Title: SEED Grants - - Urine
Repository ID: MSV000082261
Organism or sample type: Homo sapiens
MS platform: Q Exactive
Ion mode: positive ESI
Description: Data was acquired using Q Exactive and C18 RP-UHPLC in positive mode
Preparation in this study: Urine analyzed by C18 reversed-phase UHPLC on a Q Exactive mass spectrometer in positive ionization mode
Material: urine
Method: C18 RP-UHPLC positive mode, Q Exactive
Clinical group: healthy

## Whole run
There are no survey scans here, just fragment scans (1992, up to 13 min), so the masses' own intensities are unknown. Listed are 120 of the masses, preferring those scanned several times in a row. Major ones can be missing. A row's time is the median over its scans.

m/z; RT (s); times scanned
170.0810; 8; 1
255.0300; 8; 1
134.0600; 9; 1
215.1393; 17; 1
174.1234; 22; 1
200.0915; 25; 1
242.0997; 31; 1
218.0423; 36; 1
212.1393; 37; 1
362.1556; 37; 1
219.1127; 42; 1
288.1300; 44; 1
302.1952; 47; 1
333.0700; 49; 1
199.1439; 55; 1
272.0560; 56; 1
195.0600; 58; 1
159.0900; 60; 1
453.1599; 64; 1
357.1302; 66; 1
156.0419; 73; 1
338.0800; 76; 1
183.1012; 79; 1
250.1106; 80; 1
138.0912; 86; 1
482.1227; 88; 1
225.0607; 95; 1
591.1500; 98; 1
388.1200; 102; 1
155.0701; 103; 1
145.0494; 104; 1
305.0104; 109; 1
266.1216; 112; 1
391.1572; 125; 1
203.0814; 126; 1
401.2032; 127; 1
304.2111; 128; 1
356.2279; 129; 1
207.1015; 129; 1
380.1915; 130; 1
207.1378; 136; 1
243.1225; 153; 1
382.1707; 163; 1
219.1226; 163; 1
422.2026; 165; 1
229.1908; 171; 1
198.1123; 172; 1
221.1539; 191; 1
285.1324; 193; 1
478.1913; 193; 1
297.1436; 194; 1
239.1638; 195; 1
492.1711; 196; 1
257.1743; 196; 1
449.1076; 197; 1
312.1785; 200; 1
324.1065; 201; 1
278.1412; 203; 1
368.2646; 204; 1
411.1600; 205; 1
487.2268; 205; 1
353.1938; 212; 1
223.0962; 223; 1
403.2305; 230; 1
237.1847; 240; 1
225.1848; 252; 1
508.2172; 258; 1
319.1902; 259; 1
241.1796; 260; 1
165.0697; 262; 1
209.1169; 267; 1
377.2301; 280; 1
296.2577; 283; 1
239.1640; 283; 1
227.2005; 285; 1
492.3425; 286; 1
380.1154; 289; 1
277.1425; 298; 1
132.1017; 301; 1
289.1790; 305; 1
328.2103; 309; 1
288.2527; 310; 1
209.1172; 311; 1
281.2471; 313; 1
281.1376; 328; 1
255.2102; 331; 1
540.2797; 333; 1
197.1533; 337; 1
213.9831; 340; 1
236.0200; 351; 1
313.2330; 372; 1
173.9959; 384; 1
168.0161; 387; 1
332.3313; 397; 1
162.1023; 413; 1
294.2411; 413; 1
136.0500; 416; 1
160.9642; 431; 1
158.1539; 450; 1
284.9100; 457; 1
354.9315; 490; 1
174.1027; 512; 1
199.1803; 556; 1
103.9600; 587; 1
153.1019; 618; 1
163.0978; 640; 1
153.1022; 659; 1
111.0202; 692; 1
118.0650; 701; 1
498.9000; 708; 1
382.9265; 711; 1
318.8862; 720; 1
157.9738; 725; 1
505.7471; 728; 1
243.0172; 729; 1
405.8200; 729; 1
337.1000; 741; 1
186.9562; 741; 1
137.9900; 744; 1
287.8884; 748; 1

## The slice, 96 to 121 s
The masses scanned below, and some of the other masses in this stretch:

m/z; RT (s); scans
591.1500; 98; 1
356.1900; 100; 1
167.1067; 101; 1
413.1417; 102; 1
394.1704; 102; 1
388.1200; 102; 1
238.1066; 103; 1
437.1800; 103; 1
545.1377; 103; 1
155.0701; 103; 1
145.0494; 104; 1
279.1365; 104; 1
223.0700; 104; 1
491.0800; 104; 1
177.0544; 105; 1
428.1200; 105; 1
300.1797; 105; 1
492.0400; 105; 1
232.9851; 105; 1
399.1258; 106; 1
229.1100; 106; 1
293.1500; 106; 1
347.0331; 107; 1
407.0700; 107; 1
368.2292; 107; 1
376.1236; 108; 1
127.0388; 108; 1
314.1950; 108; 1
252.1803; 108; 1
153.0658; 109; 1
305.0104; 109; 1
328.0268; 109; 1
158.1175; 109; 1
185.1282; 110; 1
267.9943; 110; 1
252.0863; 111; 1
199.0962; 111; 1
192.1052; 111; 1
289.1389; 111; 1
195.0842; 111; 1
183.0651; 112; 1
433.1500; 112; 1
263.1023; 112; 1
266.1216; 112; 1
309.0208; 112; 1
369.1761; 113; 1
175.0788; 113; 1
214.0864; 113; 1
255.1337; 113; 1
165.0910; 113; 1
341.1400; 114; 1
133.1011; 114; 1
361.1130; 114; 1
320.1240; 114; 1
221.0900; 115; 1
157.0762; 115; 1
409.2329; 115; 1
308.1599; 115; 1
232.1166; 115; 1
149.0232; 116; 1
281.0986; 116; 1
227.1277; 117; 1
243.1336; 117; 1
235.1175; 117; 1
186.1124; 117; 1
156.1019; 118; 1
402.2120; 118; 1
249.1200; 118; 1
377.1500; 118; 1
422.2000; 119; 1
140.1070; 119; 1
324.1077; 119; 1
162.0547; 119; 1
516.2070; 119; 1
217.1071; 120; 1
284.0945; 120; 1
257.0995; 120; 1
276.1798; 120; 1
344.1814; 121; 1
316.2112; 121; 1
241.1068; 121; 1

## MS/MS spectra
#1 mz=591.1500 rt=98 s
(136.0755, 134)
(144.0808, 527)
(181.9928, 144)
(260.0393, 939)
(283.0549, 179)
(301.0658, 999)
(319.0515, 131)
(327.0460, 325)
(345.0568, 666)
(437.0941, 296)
Fragments with one fitting formula: 144.0808 C10H10N+, 136.0755 C8H10NO+. No confident formula. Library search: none.

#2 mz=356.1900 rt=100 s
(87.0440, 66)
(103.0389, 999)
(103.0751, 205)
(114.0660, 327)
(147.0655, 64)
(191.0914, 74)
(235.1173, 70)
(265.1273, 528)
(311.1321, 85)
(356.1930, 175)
[M+NH4]+ of C14H26O9; best candidate, uncertain: CCOC(=O)COCCOCCOCCOCCOCC(=O)O. Likely class: Carboxylic acids and derivatives.
Ranked candidates for C14H26O9 [M+NH4]+:
- CCOC(=O)COCCOCCOCCOCCOCC(=O)O (0.68)
- other (0.32)
Peak assignments:
- 87.0440 C4H7O2+
- 103.0389 C4H7O3+
- 103.0751 C5H11O2+
- 147.0655 C6H11O4+
- 191.0914 C8H15O5+
- 235.1173 C10H19O6+
- 265.1273 C11H21O7+ loss of C3H9NO2
- 311.1321 C12H23O9+ loss of C2H7N
- 356.1930 precursor

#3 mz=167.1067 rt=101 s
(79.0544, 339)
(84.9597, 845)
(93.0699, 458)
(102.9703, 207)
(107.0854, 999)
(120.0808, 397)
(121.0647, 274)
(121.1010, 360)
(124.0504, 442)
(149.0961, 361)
Mass differences fit H2O to 149.0961, CH2O2 to 121.1010, C2H6O to 121.0647, C2H4O2 to 107.0854. Fragments with one fitting formula: 149.0961 C10H13O+, 124.0504 C5H6N3O+, 121.1010 C9H13+, 121.0647 C8H9O+, 120.0808 C8H10N+, 107.0854 C8H11+, 93.0699 C7H9+, 79.0544 C6H7+. Commonly read as 120.0808 (phenylalanine immonium), though other structures fit. No confident formula. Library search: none.

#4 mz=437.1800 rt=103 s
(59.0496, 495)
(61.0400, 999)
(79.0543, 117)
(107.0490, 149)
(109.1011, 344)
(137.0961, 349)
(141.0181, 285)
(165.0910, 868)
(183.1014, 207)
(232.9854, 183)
Fragments with one fitting formula: 137.0961 C9H13O+, 109.1011 C8H13+, 107.0490 C7H7O+, 79.0543 C6H7+, 59.0496 C3H7O+. No confident formula. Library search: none.

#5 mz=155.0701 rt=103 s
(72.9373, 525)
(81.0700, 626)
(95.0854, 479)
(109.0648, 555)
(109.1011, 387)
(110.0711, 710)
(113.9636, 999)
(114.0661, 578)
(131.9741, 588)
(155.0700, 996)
Mass differences fit CH2O2 to 109.0648, C2H2O3 to 81.0700. Fragments with one fitting formula: 114.0661 C4H8N3O+, 110.0711 C5H8N3+, 109.0648 C7H9O+, 95.0854 C7H11+, 81.0700 C6H9+. Commonly read as 110.0711 (histidine immonium), though other structures fit. No confident formula. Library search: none.

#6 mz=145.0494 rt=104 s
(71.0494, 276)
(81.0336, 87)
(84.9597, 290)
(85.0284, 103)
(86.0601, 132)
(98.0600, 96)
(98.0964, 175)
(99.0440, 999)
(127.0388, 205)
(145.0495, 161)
Best ion formula, uncertain: C6H9O4+.
Peak assignments:
- 71.0494 C4H7O+ loss of C2H2O3
- 81.0336 C5H5O+ loss of CH2O2 + H2O
- 85.0284 C4H5O2+ loss of C2H4O2
- 99.0440 C5H7O2+ loss of CH2O2
- 127.0388 C6H7O3+ loss of H2O
- 145.0495 precursor

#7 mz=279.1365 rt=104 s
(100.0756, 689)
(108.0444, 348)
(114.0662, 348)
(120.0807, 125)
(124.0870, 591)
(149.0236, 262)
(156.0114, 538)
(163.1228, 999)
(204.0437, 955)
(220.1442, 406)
Fragments with one fitting formula: 163.1228 C10H15N2+, 124.0870 C6H10N3+, 120.0807 C8H10N+, 100.0756 C5H10NO+. No confident formula. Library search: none.

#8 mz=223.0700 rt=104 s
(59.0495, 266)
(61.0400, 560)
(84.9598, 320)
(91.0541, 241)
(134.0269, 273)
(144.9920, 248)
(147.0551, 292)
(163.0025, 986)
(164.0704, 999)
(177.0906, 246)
Fragments with one fitting formula: 91.0541 C7H7+, 59.0495 C3H7O+. Commonly read as 91.0541 (benzyl or tropylium), though other structures fit. No confident formula. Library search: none.

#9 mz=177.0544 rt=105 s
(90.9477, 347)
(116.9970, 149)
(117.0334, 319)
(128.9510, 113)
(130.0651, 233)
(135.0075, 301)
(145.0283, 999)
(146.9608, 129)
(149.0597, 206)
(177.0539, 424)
Likely formula C10H8O3 ([M+H]+, ion C10H9O3+).
Peak assignments:
- 117.0334 C8H5O+ loss of C2H4O2
- 145.0283 C9H5O2+ loss of CH4O
- 149.0597 C9H9O2+ loss of CO
- 177.0539 precursor

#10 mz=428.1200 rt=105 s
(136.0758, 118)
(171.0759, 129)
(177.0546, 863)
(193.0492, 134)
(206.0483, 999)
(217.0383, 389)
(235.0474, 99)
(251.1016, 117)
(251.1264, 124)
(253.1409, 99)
Fragments with one fitting formula: 171.0759 C7H11N2O3+, 136.0758 C8H10NO+. No confident formula. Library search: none.

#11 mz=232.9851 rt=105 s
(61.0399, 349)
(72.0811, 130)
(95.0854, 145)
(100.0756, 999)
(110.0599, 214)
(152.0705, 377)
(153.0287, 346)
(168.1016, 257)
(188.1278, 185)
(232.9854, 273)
Mass differences fit SO3 to 153.0287. Fragments with one fitting formula: 153.0287 C6H5N2O3+. No confident formula. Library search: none.

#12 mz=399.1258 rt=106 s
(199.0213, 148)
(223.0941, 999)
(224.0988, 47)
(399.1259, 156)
Likely formula C16H24O10 ([M+Na]+, ion C16H24NaO10+).
Peak assignments:
- 199.0213 C6H8NaO6+
- 223.0941 C10H16NaO4+
- 399.1259 precursor

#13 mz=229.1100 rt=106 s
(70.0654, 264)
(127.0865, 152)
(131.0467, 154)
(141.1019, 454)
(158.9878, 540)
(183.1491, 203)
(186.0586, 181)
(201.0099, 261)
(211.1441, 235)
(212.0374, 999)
Fragments with one fitting formula: 127.0865 C6H11N2O+, 70.0654 C4H8N+. Commonly read as 70.0654 (proline immonium), though other structures fit. No confident formula. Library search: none.

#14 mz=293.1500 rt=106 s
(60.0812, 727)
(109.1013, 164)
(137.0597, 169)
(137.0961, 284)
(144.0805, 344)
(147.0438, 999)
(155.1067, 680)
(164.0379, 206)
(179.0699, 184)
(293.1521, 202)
Best ion formula, uncertain: C15H21N2O4+. A better scan would help confirm this.
Peak assignments:
- 60.0812 C3H10N+
- 109.1013 C8H13+
- 137.0597 C8H9O2+
- 137.0961 C9H13O+
- 144.0805 C10H10N+
- 147.0438 C9H7O2+
- 155.1067 C9H15O2+
- 179.0699 C10H11O3+
- 293.1521 precursor

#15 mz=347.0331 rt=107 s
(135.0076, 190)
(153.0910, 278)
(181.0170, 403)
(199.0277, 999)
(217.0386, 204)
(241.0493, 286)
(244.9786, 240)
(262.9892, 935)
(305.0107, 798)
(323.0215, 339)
No confident formula. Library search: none.

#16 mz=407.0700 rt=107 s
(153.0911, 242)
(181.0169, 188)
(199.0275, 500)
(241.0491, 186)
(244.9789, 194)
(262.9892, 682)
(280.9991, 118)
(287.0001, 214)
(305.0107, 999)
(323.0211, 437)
No confident formula. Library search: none.

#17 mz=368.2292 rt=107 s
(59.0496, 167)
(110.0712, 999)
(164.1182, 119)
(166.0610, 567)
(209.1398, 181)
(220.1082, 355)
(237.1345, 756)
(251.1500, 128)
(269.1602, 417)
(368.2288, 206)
Tentatively CC(C)CC(NC(=O)C(Cc1cnc[nH]1)NC(=O)C(N)C(C)C)C(=O)O or a related isomer (C17H29N5O4, [M+H]+). Likely class: Polypeptides.
Ranked candidates for C17H29N5O4 [M+H]+:
- CCC(C)C(NC(=O)C(Cc1cnc[nH]1)NC(=O)C(N)C(C)C)C(=O)O (0.12)
- CC(C)CC(NC(=O)C(Cc1cnc[nH]1)NC(=O)C(N)C(C)C)C(=O)O (0.12)
- other (0.76)
Peak assignments:
- 59.0496 C3H7O+
- 110.0712 C5H8N3+
- 164.1182 C9H14N3+
- 166.0610 C7H8N3O2+
- 209.1398 C10H17N4O+
- 220.1082 C11H14N3O2+
- 237.1345 C11H17N4O2+
- 251.1500 C12H19N4O2+
- 269.1602 C12H21N4O3+ loss of C5H9NO
- 368.2288 precursor

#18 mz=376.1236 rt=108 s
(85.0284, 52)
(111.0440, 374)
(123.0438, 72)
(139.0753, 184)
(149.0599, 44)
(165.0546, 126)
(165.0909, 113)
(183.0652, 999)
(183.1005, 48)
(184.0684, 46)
Likely formula C15H18O10 ([M+NH4]+, ion C15H22NO10+).
Peak assignments:
- 85.0284 C4H5O2+
- 111.0440 C6H7O2+
- 123.0438 C7H7O2+
- 139.0753 C8H11O2+
- 149.0599 C9H9O2+
- 165.0546 C9H9O3+
- 165.0909 C10H13O2+
- 183.0652 C9H11O4+
- 183.1005 C10H15O3+

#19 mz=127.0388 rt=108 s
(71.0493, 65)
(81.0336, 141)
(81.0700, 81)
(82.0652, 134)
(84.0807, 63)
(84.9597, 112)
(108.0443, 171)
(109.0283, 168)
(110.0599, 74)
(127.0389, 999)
Mass differences fit H2O to 109.0283, CH2O2 to 81.0336. Fragments with one fitting formula: 109.0283 C6H5O2+, 81.0336 C5H5O+, 71.0493 C4H7O+. No confident formula. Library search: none.

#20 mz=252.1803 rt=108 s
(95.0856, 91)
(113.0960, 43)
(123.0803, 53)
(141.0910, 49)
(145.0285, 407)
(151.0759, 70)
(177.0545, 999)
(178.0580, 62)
Best ion formula, uncertain: C11H26NO5+. This ion alone may not settle the call. Some main peaks are unassigned, so the spectrum may be mixed.

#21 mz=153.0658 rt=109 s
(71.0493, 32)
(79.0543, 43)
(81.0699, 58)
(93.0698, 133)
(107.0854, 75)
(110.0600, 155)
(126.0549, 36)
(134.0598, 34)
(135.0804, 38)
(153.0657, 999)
[M+H]+ of C7H8N2O2; probably N1-Methyl-2-pyridone-5-carboxamide, Cn1cc(C(N)=O)ccc1=O or a near isomer.

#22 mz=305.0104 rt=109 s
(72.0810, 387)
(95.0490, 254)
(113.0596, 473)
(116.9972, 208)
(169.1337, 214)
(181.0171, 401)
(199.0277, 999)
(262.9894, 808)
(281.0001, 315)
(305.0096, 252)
Fragments with one fitting formula: 95.0490 C6H7O+, 72.0810 C4H10N+. Formula candidates: C9H10ClN4O4S+, score 0.39. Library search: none.

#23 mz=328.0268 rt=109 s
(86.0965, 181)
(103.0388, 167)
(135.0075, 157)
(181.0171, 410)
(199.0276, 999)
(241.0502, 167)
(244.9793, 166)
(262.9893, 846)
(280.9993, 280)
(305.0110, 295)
Reads as metal adduct ion.

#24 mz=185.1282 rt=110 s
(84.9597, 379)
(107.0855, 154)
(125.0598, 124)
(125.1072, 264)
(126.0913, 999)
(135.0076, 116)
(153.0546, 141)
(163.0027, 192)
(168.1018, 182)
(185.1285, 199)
Composition C9H17N2O2+; not identified further. A better scan would help confirm this.
Peak assignments:
- 107.0855 C8H11+ loss of CH6N2O2
- 125.0598 C7H9O2+ loss of C2H8N2
- 125.1072 C7H13N2+ loss of C2H4O2
- 126.0913 C7H12NO+ loss of C2H5NO
- 168.1018 C9H14NO2+ loss of NH3
- 185.1285 precursor

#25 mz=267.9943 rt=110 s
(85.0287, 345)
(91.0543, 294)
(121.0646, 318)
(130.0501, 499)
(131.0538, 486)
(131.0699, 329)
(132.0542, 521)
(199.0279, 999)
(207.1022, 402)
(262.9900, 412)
No confident formula. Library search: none.

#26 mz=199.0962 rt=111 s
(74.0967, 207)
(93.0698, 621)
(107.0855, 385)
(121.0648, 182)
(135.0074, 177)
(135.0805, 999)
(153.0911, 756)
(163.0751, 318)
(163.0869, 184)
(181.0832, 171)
Likely formula C10H14O4 ([M+H]+, ion C10H15O4+).
Peak assignments:
- 93.0698 C7H9+
- 107.0855 C8H11+ loss of C2H4O4
- 121.0648 C8H9O+ loss of C2H6O3
- 135.0805 C9H11O+ loss of CH2O2 + H2O
- 153.0911 C9H13O2+ loss of CH2O2
- 163.0751 C10H11O2+ loss of 2 H2O

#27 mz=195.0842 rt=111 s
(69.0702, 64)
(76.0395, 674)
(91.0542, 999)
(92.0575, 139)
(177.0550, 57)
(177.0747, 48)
Fragments with one fitting formula: 91.0542 C7H7+, 76.0395 C2H6NO2+, 69.0702 C5H9+. Commonly read as 91.0542 (benzyl or tropylium), though other structures fit. No confident formula. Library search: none.

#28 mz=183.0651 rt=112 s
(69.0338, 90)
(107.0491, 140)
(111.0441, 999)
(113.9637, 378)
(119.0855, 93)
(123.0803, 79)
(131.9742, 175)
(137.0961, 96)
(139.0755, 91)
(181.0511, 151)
Composition C9H11O4+; not identified further. May be an in-source fragment.
Peak assignments:
- 69.0338 C4H5O+
- 107.0491 C7H7O+ loss of C2H4O3
- 111.0441 C6H7O2+ loss of C3H4O2
- 139.0755 C8H11O2+ loss of CO2

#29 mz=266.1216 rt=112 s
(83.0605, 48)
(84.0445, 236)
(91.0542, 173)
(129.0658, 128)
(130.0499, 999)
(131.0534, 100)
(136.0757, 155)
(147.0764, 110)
Likely Phenylacetylglutamine, NC(=O)CCC(NC(=O)Cc1ccccc1)C(=O)O (C13H16N2O4, [M+H]+). Likely class: Carboxylic acids and derivatives. What was isolated is the M+1 isotope of that ion.

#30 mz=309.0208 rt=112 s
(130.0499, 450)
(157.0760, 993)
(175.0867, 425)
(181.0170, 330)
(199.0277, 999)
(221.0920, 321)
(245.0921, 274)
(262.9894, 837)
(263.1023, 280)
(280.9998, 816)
Probably not a sample metabolite as such: calcium adduct ion, CaC11H13N2O4S+.

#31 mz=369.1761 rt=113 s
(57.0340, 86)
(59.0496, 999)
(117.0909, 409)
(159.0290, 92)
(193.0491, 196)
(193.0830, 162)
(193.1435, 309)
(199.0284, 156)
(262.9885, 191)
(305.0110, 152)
Likely formula C15H28O10 ([M+H]+, ion C15H29O10+). Likely class: Organooxygen compounds.
Peak assignments:
- 57.0340 C3H5O+
- 59.0496 C3H7O+
- 117.0909 C6H13O2+
- 159.0290 C6H7O5+
- 193.0491 C10H9O4+
- 193.1435 C9H21O4+

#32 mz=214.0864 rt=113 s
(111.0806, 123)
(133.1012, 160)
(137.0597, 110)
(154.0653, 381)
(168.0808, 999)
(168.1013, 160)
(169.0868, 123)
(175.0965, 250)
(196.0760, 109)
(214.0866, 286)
Best ion formula, uncertain: C13H12NO2+.
Peak assignments:
- 137.0597 C8H9O2+ loss of C5H3N
- 154.0653 C11H8N+ loss of C2H4O2
- 168.0808 C12H10N+ loss of CH2O2
- 196.0760 C13H10NO+ loss of H2O
- 214.0866 precursor

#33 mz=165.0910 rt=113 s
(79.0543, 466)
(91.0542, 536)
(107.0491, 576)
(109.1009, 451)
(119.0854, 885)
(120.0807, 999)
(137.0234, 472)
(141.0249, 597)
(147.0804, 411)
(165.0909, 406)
Mass differences fit H2O to 147.0804, CH2O2 to 119.0854. Fragments with one fitting formula: 120.0807 C8H10N+, 119.0854 C9H11+, 109.1009 C8H13+, 107.0491 C7H7O+, 91.0542 C7H7+, 79.0543 C6H7+. Commonly read as 120.0807 (phenylalanine immonium), 91.0542 (benzyl or tropylium), though other structures fit. No confident formula. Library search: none.

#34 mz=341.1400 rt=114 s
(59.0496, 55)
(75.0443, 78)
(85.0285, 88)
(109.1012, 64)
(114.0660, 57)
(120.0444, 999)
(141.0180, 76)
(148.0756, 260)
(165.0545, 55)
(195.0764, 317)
Fragments with one fitting formula: 114.0660 C4H8N3O+, 109.1012 C8H13+, 85.0285 C4H5O2+, 75.0443 C3H7O2+, 59.0496 C3H7O+. No confident formula. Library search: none.

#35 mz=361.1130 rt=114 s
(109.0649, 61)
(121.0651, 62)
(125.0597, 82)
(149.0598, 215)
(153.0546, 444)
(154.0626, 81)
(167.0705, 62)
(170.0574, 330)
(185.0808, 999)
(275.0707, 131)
Likely formula C15H20O10 ([M+H]+, ion C15H21O10+). Likely class: Organooxygen compounds.
Peak assignments:
- 109.0649 C7H9O+
- 121.0651 C8H9O+
- 125.0597 C7H9O2+
- 149.0598 C9H9O2+
- 153.0546 C8H9O3+
- 167.0705 C9H11O3+
- 170.0574 C8H10O4+•
- 185.0808 C9H13O4+

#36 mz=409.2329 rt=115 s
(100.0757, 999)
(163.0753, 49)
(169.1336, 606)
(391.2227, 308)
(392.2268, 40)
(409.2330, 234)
C21H33N2O6+ fits the precursor's mass; [M+H]+ of C21H32N2O6. Structure not assigned.
Peak assignments:
- 100.0757 C5H10NO+
- 163.0753 C10H11O2+
- 169.1336 C9H17N2O+
- 391.2227 C21H31N2O5+ loss of H2O
- 409.2330 precursor

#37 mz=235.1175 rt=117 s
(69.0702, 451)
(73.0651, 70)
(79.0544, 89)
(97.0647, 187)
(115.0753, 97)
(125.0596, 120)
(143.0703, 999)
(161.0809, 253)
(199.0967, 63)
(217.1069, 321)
Likely formula C10H18O6 ([M+H]+, ion C10H19O6+). Likely class: Hydroxy acids and derivatives.
Ranked candidates for C10H18O6 [M+H]+:
- 7-(2,3-dihydroxypropoxy)-7-oxoheptanoic acid, O=C(O)CCCCCC(=O)OCC(O)CO (in silico) (0.12)
- O=C(O)CCCCCC(=O)OC(CO)CO (in silico) (0.05)
- CC(CC(C)C(=O)OC(CO)CO)C(=O)O (0.03)
- other (0.80)
Peak assignments:
- 69.0702 C5H9+
- 73.0651 C4H9O+
- 79.0544 C6H7+
- 97.0647 C6H9O+
- 115.0753 C6H11O2+
- 125.0596 C7H9O2+
- 143.0703 C7H11O3+ loss of C3H8O3
- 161.0809 C7H13O4+ loss of C3H6O2
- 199.0967 C10H15O4+ loss of 2 H2O
- 217.1069 C10H17O5+ loss of H2O

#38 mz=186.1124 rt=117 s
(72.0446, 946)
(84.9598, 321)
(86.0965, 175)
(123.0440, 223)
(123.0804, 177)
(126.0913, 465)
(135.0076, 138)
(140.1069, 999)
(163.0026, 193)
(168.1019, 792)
Likely formula C9H15NO3 ([M+H]+, ion C9H16NO3+).
Peak assignments:
- 72.0446 C3H6NO+
- 86.0965 C5H12N+
- 123.0440 C7H7O2+
- 123.0804 C8H11O+ loss of CH5NO2
- 126.0913 C7H12NO+ loss of C2H4O2
- 140.1069 C8H14NO+ loss of CH2O2
- 168.1019 C9H14NO2+ loss of H2O

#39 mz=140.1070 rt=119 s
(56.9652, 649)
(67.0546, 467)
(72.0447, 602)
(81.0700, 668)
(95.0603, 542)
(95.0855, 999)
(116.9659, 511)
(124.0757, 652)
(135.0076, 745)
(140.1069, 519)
Composition C8H14NO+; not identified further.
Peak assignments:
- 67.0546 C5H7+ loss of C3H7NO
- 72.0447 C3H6NO+ loss of C5H8
- 81.0700 C6H9+ loss of C2H5NO
- 95.0855 C7H11+ loss of CH3NO
- 124.0757 C7H10NO+ loss of CH4
- 140.1069 precursor

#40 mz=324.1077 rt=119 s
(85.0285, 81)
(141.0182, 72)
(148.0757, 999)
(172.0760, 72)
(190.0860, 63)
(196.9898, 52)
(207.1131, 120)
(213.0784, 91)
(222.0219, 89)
Likely formula C15H17NO7 ([M+H]+, ion C15H18NO7+). Likely class: Organooxygen compounds.
Peak assignments:
- 85.0285 C4H5O2+
- 141.0182 C6H5O4+
- 148.0757 C9H10NO+
- 172.0760 C11H10NO+
- 190.0860 C11H12NO2+

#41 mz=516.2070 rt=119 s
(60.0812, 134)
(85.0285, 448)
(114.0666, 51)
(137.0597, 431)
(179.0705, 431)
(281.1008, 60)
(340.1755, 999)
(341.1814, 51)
Best ion formula, uncertain: C23H34NO12+.
Peak assignments:
- 60.0812 C3H10N+
- 85.0285 C4H5O2+
- 137.0597 C8H9O2+
- 179.0705 C10H11O3+
- 281.1008 C14H17O6+
- 340.1755 C17H26NO6+

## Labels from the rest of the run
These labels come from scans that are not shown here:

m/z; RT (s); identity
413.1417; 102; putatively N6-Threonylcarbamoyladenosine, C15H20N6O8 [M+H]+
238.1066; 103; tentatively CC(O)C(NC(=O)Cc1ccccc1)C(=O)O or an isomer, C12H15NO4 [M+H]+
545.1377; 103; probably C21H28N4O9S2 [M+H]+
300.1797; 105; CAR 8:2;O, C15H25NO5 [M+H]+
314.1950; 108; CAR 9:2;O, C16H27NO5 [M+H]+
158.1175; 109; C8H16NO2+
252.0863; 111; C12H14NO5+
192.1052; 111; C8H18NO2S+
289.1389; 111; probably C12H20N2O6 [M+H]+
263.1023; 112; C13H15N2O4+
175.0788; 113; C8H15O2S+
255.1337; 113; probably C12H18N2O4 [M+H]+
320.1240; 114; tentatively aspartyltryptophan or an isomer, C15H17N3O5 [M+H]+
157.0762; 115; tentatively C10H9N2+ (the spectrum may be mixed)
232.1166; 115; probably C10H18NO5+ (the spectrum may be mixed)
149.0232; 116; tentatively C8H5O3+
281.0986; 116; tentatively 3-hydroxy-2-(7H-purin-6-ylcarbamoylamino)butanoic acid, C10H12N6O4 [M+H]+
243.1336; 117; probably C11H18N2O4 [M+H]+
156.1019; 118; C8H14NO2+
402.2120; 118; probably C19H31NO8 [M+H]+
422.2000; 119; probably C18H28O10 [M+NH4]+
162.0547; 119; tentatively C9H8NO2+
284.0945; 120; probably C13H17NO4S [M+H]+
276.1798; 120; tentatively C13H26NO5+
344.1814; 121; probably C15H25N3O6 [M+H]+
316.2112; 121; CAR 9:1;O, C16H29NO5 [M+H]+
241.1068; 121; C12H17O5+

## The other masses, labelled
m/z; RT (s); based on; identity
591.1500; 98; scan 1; unassigned
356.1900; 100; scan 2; tentatively CCOC(=O)COCCOCCOCCOCCOCC(=O)O, C14H26O9 [M+NH4]+, usually a lab contaminant
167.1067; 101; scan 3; unassigned
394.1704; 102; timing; probably [M+NH4]+ of the molecule that gives 399.1258 (C16H24O10)
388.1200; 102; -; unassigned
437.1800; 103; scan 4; unassigned
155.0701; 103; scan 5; unassigned
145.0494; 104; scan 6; tentatively C6H9O4+
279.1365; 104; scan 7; unassigned
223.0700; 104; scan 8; unassigned
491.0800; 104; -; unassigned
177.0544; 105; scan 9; probably C10H8O3 [M+H]+
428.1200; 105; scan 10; unassigned
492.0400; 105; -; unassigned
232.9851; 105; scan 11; unassigned
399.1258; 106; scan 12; probably C16H24O10 [M+Na]+
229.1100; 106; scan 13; unassigned
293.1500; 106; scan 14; tentatively C15H21N2O4+
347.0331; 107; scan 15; unassigned
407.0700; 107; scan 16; unassigned
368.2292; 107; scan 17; tentatively CC(C)CC(NC(=O)C(Cc1cnc[nH]1)NC(=O)C(N)C(C)C)C(=O)O or an isomer, C17H29N5O4 [M+H]+
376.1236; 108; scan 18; probably C15H18O10 [M+NH4]+
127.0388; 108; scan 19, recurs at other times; unassigned (perhaps background, or a peak's tail)
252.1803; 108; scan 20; tentatively C11H26NO5+ (the spectrum may be mixed)
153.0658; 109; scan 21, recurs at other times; likely N1-Methyl-2-pyridone-5-carboxamide or an isomer, C7H8N2O2 [M+H]+ (perhaps background, or a peak's tail)
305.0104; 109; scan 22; unassigned
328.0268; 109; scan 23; probably a metal adduct ion
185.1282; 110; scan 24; probably C9H17N2O2+
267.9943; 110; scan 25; unassigned
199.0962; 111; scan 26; probably C10H14O4 [M+H]+
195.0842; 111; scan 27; unassigned
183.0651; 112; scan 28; C9H11O4+
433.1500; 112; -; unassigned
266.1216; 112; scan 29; perhaps an isotope peak of C13H17N2O4+
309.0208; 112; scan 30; probably a calcium adduct ion
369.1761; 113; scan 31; probably C15H28O10 [M+H]+
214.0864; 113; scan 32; tentatively C13H12NO2+
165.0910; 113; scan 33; unassigned
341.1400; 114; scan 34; unassigned
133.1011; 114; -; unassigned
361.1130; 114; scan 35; probably C15H20O10 [M+H]+
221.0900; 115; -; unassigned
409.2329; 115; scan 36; probably C21H32N2O6 [M+H]+
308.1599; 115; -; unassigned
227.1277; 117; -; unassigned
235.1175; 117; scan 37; probably C10H18O6 [M+H]+
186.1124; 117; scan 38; probably C9H15NO3 [M+H]+
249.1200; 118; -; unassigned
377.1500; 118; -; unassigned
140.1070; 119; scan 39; C8H14NO+
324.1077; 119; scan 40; probably C15H17NO7 [M+H]+
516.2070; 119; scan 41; tentatively C23H34NO12+
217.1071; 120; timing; probably [M+H-H2O]+ of the molecule that gives 235.1175 (C10H18O6)
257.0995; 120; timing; probably [M+Na]+ of the molecule that gives 235.1175 (C10H18O6)

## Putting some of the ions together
- At 106 s, 2 masses probably come from one molecule, C16H24O10: 399.1258 [M+Na]+ and 394.1704 [M+NH4]+.
- At 117 s, 3 masses probably come from one molecule, C10H18O6: 235.1175 [M+H]+, 257.0995 [M+Na]+ and 217.1071 [M+H-H2O]+.